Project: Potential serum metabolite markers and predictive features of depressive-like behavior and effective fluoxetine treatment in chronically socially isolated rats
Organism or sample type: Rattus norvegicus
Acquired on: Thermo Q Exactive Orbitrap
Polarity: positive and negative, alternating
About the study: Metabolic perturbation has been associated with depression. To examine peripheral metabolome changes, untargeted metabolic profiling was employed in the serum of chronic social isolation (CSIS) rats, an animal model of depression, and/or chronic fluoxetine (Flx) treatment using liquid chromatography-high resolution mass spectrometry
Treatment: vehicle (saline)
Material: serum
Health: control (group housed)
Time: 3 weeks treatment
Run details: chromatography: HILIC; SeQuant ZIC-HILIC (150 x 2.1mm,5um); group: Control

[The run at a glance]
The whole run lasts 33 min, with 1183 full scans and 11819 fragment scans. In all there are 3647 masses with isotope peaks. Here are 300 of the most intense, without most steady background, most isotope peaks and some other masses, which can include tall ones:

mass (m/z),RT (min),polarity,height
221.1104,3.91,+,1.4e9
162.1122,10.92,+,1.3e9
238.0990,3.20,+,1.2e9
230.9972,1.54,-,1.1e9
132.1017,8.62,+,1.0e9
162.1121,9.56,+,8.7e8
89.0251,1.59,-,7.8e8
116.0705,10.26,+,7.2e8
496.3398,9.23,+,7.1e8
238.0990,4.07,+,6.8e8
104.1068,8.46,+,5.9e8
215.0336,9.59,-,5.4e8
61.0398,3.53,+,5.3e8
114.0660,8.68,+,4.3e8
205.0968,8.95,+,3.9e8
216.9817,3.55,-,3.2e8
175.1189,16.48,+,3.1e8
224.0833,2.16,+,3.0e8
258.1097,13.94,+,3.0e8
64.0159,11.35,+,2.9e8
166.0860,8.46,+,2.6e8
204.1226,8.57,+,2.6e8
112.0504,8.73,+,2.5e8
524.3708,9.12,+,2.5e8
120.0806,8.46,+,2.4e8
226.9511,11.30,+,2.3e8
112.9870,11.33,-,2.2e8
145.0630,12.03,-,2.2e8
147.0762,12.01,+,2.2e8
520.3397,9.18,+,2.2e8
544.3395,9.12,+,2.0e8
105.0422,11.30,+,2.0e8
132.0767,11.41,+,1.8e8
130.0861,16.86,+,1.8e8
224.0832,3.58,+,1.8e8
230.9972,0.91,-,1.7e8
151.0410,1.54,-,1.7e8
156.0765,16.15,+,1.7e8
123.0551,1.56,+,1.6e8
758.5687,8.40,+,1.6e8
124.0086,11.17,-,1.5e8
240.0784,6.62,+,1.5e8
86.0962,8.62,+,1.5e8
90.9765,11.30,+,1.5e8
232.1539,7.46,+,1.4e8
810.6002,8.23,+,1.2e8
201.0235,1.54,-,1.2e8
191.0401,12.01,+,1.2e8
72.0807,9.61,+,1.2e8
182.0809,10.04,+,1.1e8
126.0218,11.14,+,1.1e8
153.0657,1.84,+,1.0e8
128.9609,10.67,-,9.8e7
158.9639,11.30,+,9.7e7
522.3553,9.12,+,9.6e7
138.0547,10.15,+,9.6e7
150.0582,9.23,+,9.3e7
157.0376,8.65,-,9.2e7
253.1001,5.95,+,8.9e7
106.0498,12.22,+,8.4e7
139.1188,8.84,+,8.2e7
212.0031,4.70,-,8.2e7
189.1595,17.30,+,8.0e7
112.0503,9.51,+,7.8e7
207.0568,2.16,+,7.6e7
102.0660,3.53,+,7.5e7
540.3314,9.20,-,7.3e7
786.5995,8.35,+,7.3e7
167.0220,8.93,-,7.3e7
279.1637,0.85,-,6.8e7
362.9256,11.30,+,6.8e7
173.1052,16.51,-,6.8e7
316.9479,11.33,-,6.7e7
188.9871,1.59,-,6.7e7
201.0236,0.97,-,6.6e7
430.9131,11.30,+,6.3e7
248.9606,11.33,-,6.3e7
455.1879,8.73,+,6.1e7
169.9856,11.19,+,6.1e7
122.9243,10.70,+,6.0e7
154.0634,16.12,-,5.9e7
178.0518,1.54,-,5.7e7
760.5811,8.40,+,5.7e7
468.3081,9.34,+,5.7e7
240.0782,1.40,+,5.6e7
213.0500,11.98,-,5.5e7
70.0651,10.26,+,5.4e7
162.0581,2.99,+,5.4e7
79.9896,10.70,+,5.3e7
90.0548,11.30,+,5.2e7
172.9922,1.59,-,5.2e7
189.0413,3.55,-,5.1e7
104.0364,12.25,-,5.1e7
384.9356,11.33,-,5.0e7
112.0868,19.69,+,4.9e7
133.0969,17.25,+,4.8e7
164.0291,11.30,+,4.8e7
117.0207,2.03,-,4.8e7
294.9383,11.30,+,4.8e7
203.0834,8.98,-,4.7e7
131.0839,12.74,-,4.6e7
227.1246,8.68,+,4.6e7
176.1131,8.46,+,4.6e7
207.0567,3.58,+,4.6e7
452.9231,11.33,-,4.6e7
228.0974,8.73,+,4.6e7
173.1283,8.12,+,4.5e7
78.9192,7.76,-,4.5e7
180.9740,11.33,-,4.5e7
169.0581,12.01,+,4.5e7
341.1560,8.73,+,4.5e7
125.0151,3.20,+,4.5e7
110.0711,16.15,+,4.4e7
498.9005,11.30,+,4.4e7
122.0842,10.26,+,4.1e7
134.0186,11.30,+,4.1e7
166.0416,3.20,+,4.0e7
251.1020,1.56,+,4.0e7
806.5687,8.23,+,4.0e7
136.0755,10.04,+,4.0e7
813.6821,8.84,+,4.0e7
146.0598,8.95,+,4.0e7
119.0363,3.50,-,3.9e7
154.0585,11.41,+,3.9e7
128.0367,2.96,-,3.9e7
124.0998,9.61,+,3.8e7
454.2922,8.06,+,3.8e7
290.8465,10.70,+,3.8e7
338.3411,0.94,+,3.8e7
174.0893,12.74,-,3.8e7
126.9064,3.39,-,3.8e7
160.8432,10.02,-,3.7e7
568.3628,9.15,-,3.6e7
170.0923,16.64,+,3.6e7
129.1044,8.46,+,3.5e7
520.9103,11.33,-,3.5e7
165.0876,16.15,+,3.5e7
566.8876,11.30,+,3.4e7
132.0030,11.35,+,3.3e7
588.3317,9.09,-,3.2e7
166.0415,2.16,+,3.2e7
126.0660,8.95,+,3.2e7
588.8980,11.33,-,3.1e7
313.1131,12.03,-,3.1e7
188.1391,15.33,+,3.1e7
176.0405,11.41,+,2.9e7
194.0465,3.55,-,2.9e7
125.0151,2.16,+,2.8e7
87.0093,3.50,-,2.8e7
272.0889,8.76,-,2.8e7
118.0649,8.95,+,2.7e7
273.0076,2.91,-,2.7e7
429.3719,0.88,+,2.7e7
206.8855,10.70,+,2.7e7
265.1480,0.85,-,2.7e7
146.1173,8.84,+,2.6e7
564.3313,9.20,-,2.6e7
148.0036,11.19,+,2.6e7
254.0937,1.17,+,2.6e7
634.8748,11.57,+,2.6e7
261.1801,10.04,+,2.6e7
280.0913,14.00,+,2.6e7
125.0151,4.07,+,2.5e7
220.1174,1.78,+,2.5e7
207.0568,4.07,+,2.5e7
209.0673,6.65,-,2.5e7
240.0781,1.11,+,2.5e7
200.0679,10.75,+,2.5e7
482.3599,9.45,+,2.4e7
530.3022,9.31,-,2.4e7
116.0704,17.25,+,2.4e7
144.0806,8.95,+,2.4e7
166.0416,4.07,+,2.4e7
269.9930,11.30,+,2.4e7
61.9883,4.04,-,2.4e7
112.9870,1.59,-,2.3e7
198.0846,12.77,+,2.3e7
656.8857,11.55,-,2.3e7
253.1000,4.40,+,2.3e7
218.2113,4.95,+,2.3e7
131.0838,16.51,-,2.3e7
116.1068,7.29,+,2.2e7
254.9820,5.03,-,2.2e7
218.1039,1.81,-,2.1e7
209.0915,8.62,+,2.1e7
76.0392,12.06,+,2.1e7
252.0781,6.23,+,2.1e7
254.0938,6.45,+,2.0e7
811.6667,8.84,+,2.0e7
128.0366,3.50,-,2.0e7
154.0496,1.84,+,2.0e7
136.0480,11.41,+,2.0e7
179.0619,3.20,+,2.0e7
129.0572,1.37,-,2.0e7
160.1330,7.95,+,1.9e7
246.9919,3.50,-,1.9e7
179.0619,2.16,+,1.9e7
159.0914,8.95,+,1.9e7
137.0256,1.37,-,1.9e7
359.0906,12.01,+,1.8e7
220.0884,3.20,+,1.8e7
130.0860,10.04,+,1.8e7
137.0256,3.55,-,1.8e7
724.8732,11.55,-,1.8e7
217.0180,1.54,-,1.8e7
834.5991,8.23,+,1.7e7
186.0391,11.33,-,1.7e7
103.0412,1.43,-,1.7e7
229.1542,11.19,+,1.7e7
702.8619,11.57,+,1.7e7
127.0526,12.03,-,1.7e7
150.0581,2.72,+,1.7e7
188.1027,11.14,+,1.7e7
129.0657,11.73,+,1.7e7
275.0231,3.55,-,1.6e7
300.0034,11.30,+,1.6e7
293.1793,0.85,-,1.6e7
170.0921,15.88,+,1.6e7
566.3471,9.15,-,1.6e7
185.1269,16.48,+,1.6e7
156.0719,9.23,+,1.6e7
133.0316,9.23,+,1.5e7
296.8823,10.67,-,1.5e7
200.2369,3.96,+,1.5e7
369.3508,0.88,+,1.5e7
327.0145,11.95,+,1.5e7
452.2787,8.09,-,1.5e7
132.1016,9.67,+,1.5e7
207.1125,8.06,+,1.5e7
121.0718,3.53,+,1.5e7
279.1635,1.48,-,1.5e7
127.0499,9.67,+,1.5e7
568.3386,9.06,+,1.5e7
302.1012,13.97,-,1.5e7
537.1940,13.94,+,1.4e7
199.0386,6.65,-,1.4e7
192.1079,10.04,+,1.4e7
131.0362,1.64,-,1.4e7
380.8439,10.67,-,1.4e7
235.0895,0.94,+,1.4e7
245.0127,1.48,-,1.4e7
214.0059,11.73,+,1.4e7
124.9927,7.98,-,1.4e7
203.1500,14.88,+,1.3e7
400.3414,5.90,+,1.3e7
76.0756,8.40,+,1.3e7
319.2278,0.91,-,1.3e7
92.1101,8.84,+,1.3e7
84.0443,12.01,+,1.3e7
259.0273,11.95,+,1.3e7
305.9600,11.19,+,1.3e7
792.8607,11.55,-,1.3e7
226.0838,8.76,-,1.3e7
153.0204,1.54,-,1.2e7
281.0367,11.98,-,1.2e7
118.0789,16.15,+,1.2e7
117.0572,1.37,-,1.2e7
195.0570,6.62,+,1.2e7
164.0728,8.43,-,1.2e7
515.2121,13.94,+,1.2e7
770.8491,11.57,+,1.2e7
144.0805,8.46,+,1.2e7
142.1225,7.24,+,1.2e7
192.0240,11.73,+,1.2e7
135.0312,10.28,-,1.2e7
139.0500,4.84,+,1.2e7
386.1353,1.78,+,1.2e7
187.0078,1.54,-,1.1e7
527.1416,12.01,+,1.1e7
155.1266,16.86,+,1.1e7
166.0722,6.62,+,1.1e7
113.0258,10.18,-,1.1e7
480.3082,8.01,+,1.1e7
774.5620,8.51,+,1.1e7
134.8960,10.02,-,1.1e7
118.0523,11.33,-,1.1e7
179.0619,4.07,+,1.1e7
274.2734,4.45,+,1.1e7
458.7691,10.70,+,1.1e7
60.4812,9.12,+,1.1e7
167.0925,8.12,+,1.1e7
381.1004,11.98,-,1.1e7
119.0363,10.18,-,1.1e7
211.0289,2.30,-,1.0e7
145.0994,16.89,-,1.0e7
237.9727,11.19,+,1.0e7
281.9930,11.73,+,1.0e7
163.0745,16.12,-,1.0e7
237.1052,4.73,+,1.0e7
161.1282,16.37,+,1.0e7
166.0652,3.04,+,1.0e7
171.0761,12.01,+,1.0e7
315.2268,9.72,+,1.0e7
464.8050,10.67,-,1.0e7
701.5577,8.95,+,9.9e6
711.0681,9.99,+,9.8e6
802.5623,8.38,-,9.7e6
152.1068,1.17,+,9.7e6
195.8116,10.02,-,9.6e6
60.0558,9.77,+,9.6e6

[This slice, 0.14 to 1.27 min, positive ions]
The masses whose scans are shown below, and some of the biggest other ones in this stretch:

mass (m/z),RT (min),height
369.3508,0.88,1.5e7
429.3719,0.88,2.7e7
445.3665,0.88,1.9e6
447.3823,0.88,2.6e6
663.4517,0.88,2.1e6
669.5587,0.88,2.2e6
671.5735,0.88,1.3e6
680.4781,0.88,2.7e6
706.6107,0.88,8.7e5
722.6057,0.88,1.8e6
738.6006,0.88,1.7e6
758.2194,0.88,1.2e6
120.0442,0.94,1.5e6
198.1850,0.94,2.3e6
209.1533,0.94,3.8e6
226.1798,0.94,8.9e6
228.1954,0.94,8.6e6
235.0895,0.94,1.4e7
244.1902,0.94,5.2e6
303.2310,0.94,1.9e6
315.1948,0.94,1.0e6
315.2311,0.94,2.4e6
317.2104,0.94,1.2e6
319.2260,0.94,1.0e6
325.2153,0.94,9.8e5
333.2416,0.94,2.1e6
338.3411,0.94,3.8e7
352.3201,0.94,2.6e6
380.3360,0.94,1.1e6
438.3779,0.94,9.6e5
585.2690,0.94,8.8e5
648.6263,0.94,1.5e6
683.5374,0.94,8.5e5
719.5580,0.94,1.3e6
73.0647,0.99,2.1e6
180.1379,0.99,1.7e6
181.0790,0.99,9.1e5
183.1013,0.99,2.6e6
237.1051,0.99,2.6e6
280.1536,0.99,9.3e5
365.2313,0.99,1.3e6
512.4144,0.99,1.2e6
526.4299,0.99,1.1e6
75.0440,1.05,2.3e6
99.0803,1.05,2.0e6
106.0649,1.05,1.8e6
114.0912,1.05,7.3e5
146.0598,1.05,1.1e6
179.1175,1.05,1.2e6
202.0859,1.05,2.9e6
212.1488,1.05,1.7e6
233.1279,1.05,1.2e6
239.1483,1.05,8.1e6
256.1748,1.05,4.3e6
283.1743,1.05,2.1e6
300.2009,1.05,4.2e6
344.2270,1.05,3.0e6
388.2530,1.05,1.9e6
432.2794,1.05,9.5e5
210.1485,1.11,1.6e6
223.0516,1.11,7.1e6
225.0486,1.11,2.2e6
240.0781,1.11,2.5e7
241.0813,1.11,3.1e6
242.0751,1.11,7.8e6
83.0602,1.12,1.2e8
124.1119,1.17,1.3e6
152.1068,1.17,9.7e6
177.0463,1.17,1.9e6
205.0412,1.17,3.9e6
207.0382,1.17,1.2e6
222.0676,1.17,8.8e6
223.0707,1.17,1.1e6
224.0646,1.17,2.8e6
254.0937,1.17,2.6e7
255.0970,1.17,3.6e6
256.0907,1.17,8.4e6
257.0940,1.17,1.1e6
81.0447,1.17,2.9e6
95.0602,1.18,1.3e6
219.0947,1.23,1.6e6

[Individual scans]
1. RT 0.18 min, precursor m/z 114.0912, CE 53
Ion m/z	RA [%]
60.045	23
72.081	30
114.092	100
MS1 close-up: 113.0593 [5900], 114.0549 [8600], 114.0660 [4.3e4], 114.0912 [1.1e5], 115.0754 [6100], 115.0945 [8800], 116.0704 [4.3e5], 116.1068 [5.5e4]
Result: Composition C6H12NO+; not identified further. This scan alone may not settle the call. Confidence 0.97.
Annotated peaks: 60.045 C2H6NO+; 72.081 C4H10N+; 114.092 precursor
Possible structures for C6H11NO [M+H]+ (probability): 1-(2,3-dimethylaziridin-1-yl)ethanone, CC(=O)N1C(C)C1C (0.31); O-(5-methylcyclopenten-1-yl)hydroxylamine, CC1CCC=C1ON (0.04); N-acetylpyrrolidine, CC(=O)N1CCCC1 (0.04); none of these (0.61)

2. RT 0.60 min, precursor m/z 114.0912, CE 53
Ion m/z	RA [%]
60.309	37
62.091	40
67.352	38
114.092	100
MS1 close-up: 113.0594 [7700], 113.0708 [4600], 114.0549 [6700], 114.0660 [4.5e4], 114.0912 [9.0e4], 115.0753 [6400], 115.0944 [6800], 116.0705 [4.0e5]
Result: Composition C6H12NO+; not identified further. This scan alone may not settle the call. Much of the strong signal is not assigned to this ion.

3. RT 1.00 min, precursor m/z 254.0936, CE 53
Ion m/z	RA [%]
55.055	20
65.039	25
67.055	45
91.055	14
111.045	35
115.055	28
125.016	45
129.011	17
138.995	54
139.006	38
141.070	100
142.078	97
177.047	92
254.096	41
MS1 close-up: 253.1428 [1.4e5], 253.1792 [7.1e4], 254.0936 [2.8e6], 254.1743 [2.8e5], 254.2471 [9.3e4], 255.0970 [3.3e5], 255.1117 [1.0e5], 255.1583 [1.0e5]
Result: Tentative composition C13H17ClNO2+. Confidence 0.74.
Annotated peaks: 55.055 C4H7+; 65.039 C5H5+; 67.055 C5H7+; 91.055 C7H7+; 111.045 C6H7O2+; 115.055 C9H7+; 125.016 C7H6Cl+; 129.011 C6H6ClO+; 138.995 C7H4ClO+; 141.070 C11H9+; 142.078 C11H10+•; 177.047 C11H10Cl+; 254.096 precursor

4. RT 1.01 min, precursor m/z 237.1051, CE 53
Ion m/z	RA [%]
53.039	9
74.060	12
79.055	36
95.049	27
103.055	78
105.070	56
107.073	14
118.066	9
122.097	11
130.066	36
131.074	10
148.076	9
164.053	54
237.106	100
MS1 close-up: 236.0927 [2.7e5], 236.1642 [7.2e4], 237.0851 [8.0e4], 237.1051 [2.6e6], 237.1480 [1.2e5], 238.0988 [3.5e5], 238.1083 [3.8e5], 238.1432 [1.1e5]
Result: Ion C12H17N2OS+, likely [M+H]+ of C12H16N2OS; structure open. Confidence 0.90.
Annotated peaks: 53.039 C4H5+; 74.060 C3H8NO+; 79.055 C6H7+; 95.049 C6H7O+; 103.055 C8H7+; 105.070 C8H9+; 118.066 C8H8N+; 122.097 C8H12N+; 130.066 C9H8N+; 131.074 C9H9N+•; 148.076 C9H10NO+; 164.053 C9H10NS+; 237.106 precursor

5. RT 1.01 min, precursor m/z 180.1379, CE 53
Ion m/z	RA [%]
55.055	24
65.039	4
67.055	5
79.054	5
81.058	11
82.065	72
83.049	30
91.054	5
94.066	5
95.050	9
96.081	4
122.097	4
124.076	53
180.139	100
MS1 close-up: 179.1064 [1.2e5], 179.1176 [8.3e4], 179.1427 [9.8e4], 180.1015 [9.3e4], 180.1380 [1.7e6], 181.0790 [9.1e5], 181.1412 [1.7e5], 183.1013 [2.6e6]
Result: Composition C11H18NO+; not identified further. Confidence 1.00.
Annotated peaks: 55.055 C4H7+; 65.039 C5H5+; 67.055 C5H7+; 79.054 C6H7+; 82.065 C5H8N+; 83.049 C5H7O+; 91.054 C7H7+; 94.066 C6H8N+; 95.050 C6H7O+; 96.081 C6H10N+; 122.097 C8H12N+; 124.076 C7H10NO+; 180.139 precursor

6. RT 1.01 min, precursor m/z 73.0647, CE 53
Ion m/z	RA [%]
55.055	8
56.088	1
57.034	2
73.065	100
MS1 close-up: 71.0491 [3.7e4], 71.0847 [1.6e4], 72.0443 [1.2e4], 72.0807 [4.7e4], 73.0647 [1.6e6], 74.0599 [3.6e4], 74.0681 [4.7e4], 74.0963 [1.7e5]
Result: Ion C4H9O+, likely [M+H]+ of C4H8O; structure open. Confidence 0.77.
Annotated peaks: 55.055 C4H7+; 57.034 C3H5O+; 73.065 precursor
Possible structures for C4H8O [M+H]+ (probability): 2-methylpropanal, CC(C)C=O (0.41); Butanone, CCC(C)=O (0.21); Butanal, CCCC=O (0.10); Tetrahydrofuran, C1CCOC1 (0.09); none of these (0.19)

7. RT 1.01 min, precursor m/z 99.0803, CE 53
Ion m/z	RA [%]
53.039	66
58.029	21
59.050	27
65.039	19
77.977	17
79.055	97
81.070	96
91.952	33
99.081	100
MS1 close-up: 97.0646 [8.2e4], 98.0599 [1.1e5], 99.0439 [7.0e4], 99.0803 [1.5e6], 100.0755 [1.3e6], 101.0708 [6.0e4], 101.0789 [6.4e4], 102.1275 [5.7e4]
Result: Ion C6H11O+, likely [M+H]+ of C6H10O; structure open. Confidence 0.99.
Annotated peaks: 53.039 C4H5+; 59.050 C3H7O+; 65.039 C5H5+; 81.070 C6H9+; 99.081 precursor
Possible structures for C6H10O [M+H]+ (probability): Methylpentynol, C#CC(C)(O)CC (0.49); 2-methylpent-4-yn-2-ol, C#CCC(C)(C)O (0.04); none of these (0.47)

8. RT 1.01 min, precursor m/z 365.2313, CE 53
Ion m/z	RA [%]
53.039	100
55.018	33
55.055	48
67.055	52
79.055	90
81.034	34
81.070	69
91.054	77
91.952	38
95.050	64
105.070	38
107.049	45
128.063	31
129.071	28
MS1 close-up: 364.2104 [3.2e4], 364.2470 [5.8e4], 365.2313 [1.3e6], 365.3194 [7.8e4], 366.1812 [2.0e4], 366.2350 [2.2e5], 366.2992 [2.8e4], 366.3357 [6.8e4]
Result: Tentatively the lipid FA 20:5;O3 methyl ester (C21H32O5, [M+H]+). Confidence 0.56.
Annotated peaks: 53.039 C4H5+; 55.018 C3H3O+; 55.055 C4H7+; 67.055 C5H7+; 79.055 C6H7+; 81.034 C5H5O+; 81.070 C6H9+; 91.054 C7H7+; 95.050 C6H7O+; 105.070 C8H9+; 107.049 C7H7O+; 128.063 C10H8+•; 129.071 C10H9+

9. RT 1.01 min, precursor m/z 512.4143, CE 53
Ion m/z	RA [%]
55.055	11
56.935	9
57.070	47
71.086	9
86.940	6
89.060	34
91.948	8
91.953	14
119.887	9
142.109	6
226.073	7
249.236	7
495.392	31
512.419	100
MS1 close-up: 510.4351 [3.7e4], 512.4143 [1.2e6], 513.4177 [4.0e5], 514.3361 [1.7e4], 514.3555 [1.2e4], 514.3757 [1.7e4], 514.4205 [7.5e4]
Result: Tentative composition C26H58NO8+. This spectrum alone may not be enough to confirm it. Confidence 0.84.
Annotated peaks: 55.055 C4H7+; 57.070 C4H9+; 71.086 C5H11+; 89.060 C4H9O2+; 495.392 C26H55O8+; 512.419 precursor
Possible structures for C26H54O8 [M+NH4]+ (probability): Dodecylheptaglycol, CCCCCCCCCCCCOCCOCCOCCOCCOCCOCCOCCO (0.44); none of these (0.56)

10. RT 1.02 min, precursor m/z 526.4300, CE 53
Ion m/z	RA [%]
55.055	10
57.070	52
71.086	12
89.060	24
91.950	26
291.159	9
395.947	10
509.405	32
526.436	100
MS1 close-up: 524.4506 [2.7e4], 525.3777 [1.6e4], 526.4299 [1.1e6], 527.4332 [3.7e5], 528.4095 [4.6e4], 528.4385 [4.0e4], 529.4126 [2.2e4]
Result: Ion C27H60NO8+, likely [M+NH4]+ of C27H56O8; structure open. Confidence 0.84.
Annotated peaks: 55.055 C4H7+; 57.070 C4H9+; 71.086 C5H11+; 509.405 C27H57O8+; 526.436 precursor
Possible structures for C27H56O8 [M+NH4]+ (probability): CCCCCCCCCCCCCOCCOCCOCCOCCOCCOCCOCCO (0.51); CC(C)CCCCCCCCCCOCCOCCOCCOCCOCCOCCOCCO (0.10); none of these (0.39)

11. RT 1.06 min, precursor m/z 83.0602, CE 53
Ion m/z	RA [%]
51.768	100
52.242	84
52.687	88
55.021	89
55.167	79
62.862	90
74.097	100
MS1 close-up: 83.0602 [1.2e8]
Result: Composition C4H7N2+; not identified further. This scan alone may not settle the call. Much of the strong signal is not assigned to this ion.

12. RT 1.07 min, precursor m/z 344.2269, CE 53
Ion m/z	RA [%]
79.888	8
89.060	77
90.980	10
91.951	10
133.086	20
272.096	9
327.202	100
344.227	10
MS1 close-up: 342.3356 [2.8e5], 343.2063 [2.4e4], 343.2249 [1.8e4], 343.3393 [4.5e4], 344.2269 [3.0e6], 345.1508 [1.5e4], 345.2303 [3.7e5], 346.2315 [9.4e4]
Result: [M+NH4]+ of C14H30O8: heptaethylene glycol, OCCOCCOCCOCCOCCOCCOCCO, or an isomer much like it. Confidence 0.92.
Annotated peaks: 89.060 C4H9O2+; 133.086 C6H13O3+; 327.202 C14H31O8+; 344.227 precursor
Possible structures for C14H30O8 [M+NH4]+ (probability): heptaethylene glycol, OCCOCCOCCOCCOCCOCCOCCO (0.45); none of these (0.55)

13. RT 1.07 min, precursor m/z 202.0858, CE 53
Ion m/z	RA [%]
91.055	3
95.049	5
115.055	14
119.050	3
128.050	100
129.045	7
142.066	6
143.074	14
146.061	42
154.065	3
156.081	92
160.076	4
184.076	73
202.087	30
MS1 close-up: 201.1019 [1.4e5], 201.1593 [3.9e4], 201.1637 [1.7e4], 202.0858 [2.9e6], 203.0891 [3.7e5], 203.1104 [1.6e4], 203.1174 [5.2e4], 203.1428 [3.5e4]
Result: C12H12NO2+ fits the precursor's mass; [M+H]+ of C12H11NO2. Structure not assigned.
Annotated peaks: 95.049 C6H7O+; 115.055 C9H7+; 128.050 C9H6N+; 142.066 C10H8N+; 143.074 C10H9N+•; 146.061 C9H8NO+; 156.081 C11H10N+; 184.076 C12H10NO+; 202.087 precursor

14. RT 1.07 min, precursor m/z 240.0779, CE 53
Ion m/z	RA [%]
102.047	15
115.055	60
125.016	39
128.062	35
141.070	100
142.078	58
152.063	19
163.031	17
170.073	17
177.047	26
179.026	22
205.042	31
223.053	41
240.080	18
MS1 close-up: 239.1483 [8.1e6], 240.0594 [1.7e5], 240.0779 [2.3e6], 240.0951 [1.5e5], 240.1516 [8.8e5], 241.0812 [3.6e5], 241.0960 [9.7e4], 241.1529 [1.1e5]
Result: Composition C12H15ClNO2+; not identified further. Confidence 0.99.
Annotated peaks: 102.047 C8H6+•; 115.055 C9H7+; 125.016 C7H6Cl+; 128.062 C10H8+•; 141.070 C11H9+; 142.078 C11H10+•; 152.063 C12H8+•; 163.031 C10H8Cl+; 170.073 C9H13ClN+; 177.047 C11H10Cl+; 179.026 C10H8ClO+; 205.042 C12H10ClO+; 223.053 C12H12ClO2+; 240.080 precursor

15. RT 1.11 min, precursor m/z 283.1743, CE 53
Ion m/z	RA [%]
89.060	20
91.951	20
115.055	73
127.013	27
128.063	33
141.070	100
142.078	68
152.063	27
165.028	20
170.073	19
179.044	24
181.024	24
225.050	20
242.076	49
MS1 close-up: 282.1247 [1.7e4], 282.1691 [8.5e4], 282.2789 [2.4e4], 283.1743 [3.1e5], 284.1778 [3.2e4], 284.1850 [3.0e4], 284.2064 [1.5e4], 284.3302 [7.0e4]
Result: [M+H]+ of C12H26O7, probably Hexaethylene glycol, OCCOCCOCCOCCOCCOCCO. This scan alone may not settle the call. Confidence 0.89.
Annotated peaks: 89.060 C4H9O2+ (piece *CCOCCO); 115.055 C9H7+; 128.063 C10H8+•; 141.070 C11H9+; 142.078 C11H10+•
Possible structures for C12H26O7 [M+H]+ (probability): Hexaethylene glycol, OCCOCCOCCOCCOCCOCCO (0.89); none of these (0.11)

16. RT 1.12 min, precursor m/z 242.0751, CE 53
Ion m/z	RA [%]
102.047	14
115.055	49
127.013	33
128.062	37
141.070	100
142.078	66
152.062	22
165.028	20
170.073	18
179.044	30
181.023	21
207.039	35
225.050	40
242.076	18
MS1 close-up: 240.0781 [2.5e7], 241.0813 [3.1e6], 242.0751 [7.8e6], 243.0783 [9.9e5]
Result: Tentatively Hydroxynorketamine, NC1(c2ccccc2Cl)CCCC(O)C1=O (C12H14ClNO2, [M+H]+). Confidence 0.58. Likely class: Benzene and substituted derivatives. The selected precursor is its M+2 isotope peak.

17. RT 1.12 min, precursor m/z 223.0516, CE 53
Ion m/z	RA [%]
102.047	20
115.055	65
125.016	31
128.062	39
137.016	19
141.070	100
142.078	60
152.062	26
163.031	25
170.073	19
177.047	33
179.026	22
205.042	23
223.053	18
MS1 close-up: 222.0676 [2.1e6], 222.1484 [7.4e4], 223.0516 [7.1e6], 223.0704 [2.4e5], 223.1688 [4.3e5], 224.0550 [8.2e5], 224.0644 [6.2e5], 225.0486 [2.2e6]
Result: Ion C12H12ClO2+, likely [M+H]+ of C12H11ClO2; structure open. Confidence 0.83.
Annotated peaks: 102.047 C8H6+•; 115.055 C9H7+; 125.016 C7H6Cl+; 128.062 C10H8+•; 137.016 C8H6Cl+; 141.070 C11H9+; 142.078 C11H10+•; 152.062 C12H8+•; 163.031 C10H8Cl+; 170.073 C12H10O+•; 177.047 C11H10Cl+; 179.026 C10H8ClO+; 205.042 C12H10ClO+; 223.053 precursor

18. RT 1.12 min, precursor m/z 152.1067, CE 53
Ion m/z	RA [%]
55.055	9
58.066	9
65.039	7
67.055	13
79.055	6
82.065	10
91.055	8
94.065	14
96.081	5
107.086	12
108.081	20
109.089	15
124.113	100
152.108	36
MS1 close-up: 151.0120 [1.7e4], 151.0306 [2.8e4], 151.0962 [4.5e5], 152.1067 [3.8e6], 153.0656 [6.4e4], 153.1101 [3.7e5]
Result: Composition C9H14NO+; not identified further. Confidence 0.99.
Annotated peaks: 55.055 C4H7+; 58.066 C3H8N+; 65.039 C5H5+; 67.055 C5H7+; 79.055 C6H7+; 82.065 C5H8N+; 91.055 C7H7+; 94.065 C6H8N+; 96.081 C6H10N+; 107.086 C8H11+; 108.081 C7H10N+; 124.113 C8H14N+; 152.108 precursor

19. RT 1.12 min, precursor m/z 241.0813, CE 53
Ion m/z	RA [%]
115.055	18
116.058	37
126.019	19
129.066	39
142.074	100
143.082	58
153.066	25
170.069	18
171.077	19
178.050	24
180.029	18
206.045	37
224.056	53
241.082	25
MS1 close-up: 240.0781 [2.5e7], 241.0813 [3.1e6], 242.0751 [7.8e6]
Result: Composition C12H15ClNO2+; not identified further. The selected precursor is its M+1 isotope peak.

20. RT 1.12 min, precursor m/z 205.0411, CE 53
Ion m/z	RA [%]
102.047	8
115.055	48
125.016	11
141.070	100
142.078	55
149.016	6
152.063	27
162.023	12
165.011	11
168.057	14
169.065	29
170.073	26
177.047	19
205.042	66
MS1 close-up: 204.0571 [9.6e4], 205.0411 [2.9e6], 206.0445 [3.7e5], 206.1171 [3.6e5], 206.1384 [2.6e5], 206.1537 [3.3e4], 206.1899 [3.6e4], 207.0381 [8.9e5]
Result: Composition C12H10ClO+; not identified further. Possibly formed in the source. Confidence 0.99.
Annotated peaks: 115.055 C9H7+; 125.016 C7H6Cl+; 141.070 C11H9+; 142.078 C11H10+•; 149.016 C9H6Cl+; 152.063 C12H8+•; 162.023 C10H7Cl+•; 165.011 C9H6ClO+; 169.065 C12H9O+; 170.073 C12H10O+•; 177.047 C11H10Cl+; 205.042 precursor

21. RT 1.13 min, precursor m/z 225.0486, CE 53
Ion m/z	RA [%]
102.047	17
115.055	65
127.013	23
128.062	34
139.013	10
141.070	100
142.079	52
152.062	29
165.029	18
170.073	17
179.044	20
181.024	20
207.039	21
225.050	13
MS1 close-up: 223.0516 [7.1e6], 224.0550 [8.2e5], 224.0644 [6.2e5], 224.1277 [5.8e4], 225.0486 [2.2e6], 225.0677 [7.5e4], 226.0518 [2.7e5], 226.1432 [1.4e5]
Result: Ion C12H12ClO2+, likely [M+H]+ of C12H11ClO2; structure open. The selected precursor is its M+2 isotope peak. Confidence 0.78.

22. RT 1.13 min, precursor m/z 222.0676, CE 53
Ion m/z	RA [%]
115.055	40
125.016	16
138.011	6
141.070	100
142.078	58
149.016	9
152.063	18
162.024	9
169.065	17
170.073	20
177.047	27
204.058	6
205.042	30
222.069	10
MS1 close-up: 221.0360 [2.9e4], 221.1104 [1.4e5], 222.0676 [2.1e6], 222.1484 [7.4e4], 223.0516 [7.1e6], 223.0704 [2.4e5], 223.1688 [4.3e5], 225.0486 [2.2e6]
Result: [M+H]+ of C12H12ClNO, probably Dehydronorketamine, NC1(c2ccccc2Cl)CCC=CC1=O. Confidence 0.76. Likely class: Benzene and substituted derivatives.
Annotated peaks: 115.055 C9H7+; 125.016 C7H6Cl+ chlorobenzyl; 138.011 C7H5ClN+; 141.070 C11H9+; 142.078 C11H10+•; 149.016 C9H6Cl+; 152.063 C12H8+•; 169.065 C9H12ClN+•; 177.047 C11H10Cl+; 204.058 C12H11ClN+; 205.042 C12H10ClO+; 222.069 precursor
Possible structures for C12H12ClNO [M+H]+ (probability): Dehydronorketamine, NC1(c2ccccc2Cl)CCC=CC1=O (0.76); none of these (0.24)

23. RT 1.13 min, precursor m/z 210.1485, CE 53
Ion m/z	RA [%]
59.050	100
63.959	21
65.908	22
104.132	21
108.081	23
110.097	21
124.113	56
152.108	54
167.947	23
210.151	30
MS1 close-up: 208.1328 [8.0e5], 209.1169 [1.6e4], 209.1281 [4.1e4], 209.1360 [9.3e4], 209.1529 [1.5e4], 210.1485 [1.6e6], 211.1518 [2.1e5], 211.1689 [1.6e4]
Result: Composition C12H20NO2+; not identified further. Confidence 0.99.
Annotated peaks: 59.050 C3H7O+; 108.081 C7H10N+; 110.097 C7H12N+; 124.113 C8H14N+; 152.108 C9H14NO+; 210.151 precursor

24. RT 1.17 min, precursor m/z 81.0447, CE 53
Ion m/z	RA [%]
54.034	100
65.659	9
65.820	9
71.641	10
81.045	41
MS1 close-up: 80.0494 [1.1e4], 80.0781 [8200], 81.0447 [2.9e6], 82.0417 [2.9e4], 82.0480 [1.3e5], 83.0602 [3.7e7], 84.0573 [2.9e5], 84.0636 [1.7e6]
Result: Ion C4H5N2+, likely [M+H]+ of C4H4N2; structure open. This scan alone may not settle the call. Confidence 0.85.
Annotated peaks: 54.034 C3H4N+; 81.045 precursor
Possible structures (probability): Pyrimidine, c1cncnc1 as [M+H]+ (0.31); 1H-imidazol-5-ylmethanol, OCc1cnc[nH]1 as [M+H-H2O]+ (0.06); Pyrazine, c1cnccn1 as [M+H]+ (0.03); none of these (0.60)

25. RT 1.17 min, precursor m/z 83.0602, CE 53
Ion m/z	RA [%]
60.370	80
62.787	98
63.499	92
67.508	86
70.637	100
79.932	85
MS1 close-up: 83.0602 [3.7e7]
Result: Composition C4H7N2+; not identified further. This scan alone may not settle the call. Much of the strong signal is not assigned to this ion.

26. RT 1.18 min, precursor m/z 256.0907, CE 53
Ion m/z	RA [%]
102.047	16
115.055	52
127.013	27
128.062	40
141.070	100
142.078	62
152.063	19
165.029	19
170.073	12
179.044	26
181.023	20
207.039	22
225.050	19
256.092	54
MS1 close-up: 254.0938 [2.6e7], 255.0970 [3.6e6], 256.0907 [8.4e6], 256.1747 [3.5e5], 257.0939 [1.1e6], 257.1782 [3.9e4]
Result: Tentative composition C13H17ClNO2+. The selected precursor is its M+2 isotope peak. Confidence 0.61.

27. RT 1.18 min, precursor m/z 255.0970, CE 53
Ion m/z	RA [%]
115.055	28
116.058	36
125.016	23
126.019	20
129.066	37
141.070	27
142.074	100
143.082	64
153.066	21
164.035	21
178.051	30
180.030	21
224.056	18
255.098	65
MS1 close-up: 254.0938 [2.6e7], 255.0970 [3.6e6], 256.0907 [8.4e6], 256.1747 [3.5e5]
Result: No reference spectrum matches. No formula scored well. Losses from the precursor: CH5N to 224.056, C3H9NO2 to 164.035.

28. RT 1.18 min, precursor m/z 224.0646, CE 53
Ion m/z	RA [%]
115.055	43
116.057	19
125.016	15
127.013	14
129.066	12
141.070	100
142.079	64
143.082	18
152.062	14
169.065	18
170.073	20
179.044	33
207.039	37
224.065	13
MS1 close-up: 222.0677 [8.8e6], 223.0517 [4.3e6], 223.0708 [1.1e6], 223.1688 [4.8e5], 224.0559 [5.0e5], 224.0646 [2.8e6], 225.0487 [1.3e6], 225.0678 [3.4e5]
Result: [M+H]+ of C12H12ClNO, probably Dehydronorketamine, NC1(c2ccccc2Cl)CCC=CC1=O. The selected precursor is its M+2 isotope peak. Confidence 0.71.

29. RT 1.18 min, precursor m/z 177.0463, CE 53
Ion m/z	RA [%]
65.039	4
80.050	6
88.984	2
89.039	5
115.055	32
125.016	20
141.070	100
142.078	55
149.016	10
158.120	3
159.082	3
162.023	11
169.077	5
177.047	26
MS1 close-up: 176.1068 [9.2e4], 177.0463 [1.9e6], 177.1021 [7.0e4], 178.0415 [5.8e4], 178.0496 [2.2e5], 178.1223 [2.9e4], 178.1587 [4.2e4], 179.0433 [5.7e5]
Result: Composition C11H10Cl+; not identified further. Possibly formed in the source. Confidence 0.99.
Annotated peaks: 65.039 C5H5+; 89.039 C7H5+; 115.055 C9H7+; 125.016 C7H6Cl+; 141.070 C11H9+; 142.078 C11H10+•; 149.016 C9H6Cl+; 162.023 C10H7Cl+•; 177.047 precursor

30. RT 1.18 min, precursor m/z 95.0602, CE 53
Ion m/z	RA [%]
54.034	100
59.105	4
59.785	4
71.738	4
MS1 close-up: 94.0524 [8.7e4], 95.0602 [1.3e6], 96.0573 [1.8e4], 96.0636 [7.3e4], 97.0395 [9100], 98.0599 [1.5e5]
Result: Composition C5H7N2+; not identified further. This scan alone may not settle the call. Confidence 0.98.
Annotated peaks: 54.034 C3H4N+

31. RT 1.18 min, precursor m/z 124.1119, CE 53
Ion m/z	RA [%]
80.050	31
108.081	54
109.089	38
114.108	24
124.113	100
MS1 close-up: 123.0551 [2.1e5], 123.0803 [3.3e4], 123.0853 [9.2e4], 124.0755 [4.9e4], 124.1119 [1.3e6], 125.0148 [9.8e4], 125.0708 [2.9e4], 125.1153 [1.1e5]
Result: Comes out with scan 18, which has this ion among its fragments, so it may be a piece broken off in the ion source. From this scan alone: Ion C8H14N+, likely [M+H]+ of C8H13N; structure open. Confidence 0.72.
Annotated peaks: 80.050 C5H6N+; 108.081 C7H10N+; 124.113 precursor
Possible structures for C8H13N [M+H]+ (probability): 2-(1-Propenyl)-delta1-piperideine, CC=CC1=NCCCC1 (0.04); 2-methyl-5-propan-2-yl-2H-pyrrole, CC1C=CC(C(C)C)=N1 (0.04); 2,3,4-trimethyl-5-methylidene-1,2-dihydropyrrole, C=C1NC(C)C(C)=C1C (0.04); none of these (0.88)

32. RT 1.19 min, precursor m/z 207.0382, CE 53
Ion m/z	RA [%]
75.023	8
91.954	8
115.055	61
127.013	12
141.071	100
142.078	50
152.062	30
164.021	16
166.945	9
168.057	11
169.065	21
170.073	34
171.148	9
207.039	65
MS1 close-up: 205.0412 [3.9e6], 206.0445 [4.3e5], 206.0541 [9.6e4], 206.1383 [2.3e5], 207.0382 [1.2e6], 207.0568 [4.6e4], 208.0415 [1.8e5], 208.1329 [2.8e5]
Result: Composition C12H10ClO+; not identified further. The selected precursor is its M+2 isotope peak. Confidence 0.97.

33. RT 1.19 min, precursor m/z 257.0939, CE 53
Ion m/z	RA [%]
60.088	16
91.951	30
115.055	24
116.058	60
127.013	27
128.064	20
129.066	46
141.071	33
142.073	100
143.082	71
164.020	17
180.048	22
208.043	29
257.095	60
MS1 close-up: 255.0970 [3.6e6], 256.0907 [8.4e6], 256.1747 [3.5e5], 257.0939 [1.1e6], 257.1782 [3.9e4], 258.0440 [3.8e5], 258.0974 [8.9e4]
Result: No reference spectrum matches. No formula scored well.

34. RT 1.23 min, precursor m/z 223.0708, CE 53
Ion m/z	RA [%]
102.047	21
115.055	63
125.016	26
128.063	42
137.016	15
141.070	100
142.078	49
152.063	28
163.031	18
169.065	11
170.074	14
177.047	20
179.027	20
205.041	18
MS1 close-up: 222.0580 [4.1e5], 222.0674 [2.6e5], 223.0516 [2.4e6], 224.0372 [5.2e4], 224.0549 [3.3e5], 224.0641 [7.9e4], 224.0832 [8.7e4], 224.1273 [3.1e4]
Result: Tentatively Dehydronorketamine, NC1(c2ccccc2Cl)CCC=CC1=O (C12H12ClNO, [M+H]+). The selected precursor is its M+1 isotope peak. Confidence 0.68. The spectrum may be mixed.

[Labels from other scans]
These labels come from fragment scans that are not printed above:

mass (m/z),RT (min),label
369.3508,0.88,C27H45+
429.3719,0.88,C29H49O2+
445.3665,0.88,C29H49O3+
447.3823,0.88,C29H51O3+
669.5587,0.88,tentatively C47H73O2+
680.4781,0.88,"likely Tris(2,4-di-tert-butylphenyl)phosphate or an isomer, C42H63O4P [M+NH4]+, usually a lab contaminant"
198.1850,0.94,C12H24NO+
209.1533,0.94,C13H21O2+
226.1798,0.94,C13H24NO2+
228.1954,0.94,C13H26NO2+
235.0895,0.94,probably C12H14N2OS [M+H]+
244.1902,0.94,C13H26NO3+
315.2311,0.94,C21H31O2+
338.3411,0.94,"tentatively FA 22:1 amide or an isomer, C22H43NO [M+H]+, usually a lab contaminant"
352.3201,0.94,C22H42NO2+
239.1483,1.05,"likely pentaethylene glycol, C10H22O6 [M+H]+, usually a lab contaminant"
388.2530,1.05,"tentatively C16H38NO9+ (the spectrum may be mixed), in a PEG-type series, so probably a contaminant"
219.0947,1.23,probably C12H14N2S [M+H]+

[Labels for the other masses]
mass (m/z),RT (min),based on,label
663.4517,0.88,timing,"probably [M+H]+ of the molecule that gives 680.4781 (likely Tris(2,4-di-tert-butylphenyl)phosphate or an isomer), usually a lab contaminant"
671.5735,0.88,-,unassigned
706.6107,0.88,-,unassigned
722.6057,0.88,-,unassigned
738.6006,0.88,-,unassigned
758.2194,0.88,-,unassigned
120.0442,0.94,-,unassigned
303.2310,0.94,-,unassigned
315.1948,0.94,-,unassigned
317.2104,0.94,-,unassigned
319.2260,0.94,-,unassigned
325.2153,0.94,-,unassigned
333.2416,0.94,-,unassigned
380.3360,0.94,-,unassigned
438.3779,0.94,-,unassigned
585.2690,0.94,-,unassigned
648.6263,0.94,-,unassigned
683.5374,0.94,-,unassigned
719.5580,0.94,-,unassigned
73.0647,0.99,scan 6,probably C4H8O [M+H]+
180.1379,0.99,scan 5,C11H18NO+
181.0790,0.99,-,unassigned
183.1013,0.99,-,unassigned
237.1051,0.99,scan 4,probably C12H16N2OS [M+H]+
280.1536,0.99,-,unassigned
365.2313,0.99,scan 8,"tentatively FA 20:5;O3 methyl ester, C21H32O5 [M+H]+"
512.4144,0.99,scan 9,tentatively C26H58NO8+
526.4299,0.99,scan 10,probably C27H56O8 [M+NH4]+
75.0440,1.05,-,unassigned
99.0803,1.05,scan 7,probably C6H10O [M+H]+
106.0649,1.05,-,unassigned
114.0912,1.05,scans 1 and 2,probably C6H12NO+
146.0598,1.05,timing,probably an in-source fragment of the molecule that gives 202.0859 (C12H11NO2)
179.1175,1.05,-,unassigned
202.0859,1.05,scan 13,probably C12H11NO2 [M+H]+
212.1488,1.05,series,"probably an ethoxylated polymer, one of a series with steps of C2H4O"
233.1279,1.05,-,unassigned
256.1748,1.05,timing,"probably [M+NH4]+ of the molecule that gives 239.1483 (likely pentaethylene glycol), usually a lab contaminant"
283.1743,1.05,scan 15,"likely Hexaethylene glycol, C12H26O7 [M+H]+, usually a lab contaminant"
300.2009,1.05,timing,"probably [M+NH4]+ of the molecule that gives 283.1743 (likely Hexaethylene glycol), usually a lab contaminant"
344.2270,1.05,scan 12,"heptaethylene glycol or an isomer, C14H30O8 [M+NH4]+, usually a lab contaminant"
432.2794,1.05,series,"probably an ethoxylated polymer, one of a series with steps of C2H4O"
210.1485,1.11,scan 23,C12H20NO2+
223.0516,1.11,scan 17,probably C12H11ClO2 [M+H]+
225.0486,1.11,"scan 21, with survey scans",probably an isotope peak of 223.0516
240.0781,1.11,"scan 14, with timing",probably [M+NH4]+ of the molecule that gives 223.0516 (C12H11ClO2)
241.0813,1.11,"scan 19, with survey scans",probably an isotope peak of 240.0781
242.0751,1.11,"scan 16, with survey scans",probably an isotope peak of 240.0781
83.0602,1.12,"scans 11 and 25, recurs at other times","probably C4H7N2+ (the spectrum may be mixed) (perhaps background, or a peak's tail)"
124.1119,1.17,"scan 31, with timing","C8H14N+, probably an in-source fragment of the molecule that gives 152.1068 (C9H14NO+)"
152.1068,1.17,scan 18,C9H14NO+
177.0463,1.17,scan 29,C11H10Cl+
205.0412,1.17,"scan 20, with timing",probably [M+H-NH3]+ of the molecule that gives 222.0676 (likely Dehydronorketamine)
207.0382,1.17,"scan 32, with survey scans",probably an isotope peak of 205.0412
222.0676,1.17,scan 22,"likely Dehydronorketamine, C12H12ClNO [M+H]+"
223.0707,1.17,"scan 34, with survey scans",probably an isotope peak of 222.0676
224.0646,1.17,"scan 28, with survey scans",probably an isotope peak of 222.0676
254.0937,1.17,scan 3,tentatively C13H17ClNO2+
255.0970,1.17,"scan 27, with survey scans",probably an isotope peak of 254.0937
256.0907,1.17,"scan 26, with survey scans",probably an isotope peak of 254.0937
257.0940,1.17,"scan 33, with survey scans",probably an isotope peak of 254.0937
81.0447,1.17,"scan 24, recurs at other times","probably C4H4N2 [M+H]+ (perhaps background, or a peak's tail)"
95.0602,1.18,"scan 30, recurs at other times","probably C5H7N2+ (perhaps background, or a peak's tail)"

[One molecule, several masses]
- At 0.88 min, 2 masses probably come from one molecule, likely Tris(2,4-di-tert-butylphenyl)phosphate or an isomer (C42H63O4P), usually a lab contaminant: 680.4781 [M+NH4]+ and 663.4517 [M+H]+.
- At 1.05 min, 2 masses probably come from one molecule, likely Hexaethylene glycol (C12H26O7), usually a lab contaminant: 283.1743 [M+H]+ and 300.2009 [M+NH4]+.
- At 1.05 min, 2 masses probably come from one molecule, likely pentaethylene glycol (C10H22O6), usually a lab contaminant: 239.1483 [M+H]+ and 256.1748 [M+NH4]+.
- At 1.05 min, 2 masses probably come from one molecule, C12H11NO2: 202.0859 [M+H]+ and 146.0598 fragment.
- At 1.11 min, 2 masses probably come from one molecule, C12H11ClO2: 223.0516 [M+H]+ and 240.0781 [M+NH4]+.
- At 1.17 min, 2 masses probably come from one molecule, likely Dehydronorketamine (C12H12ClNO): 222.0676 [M+H]+ and 205.0412 [M+H-NH3]+.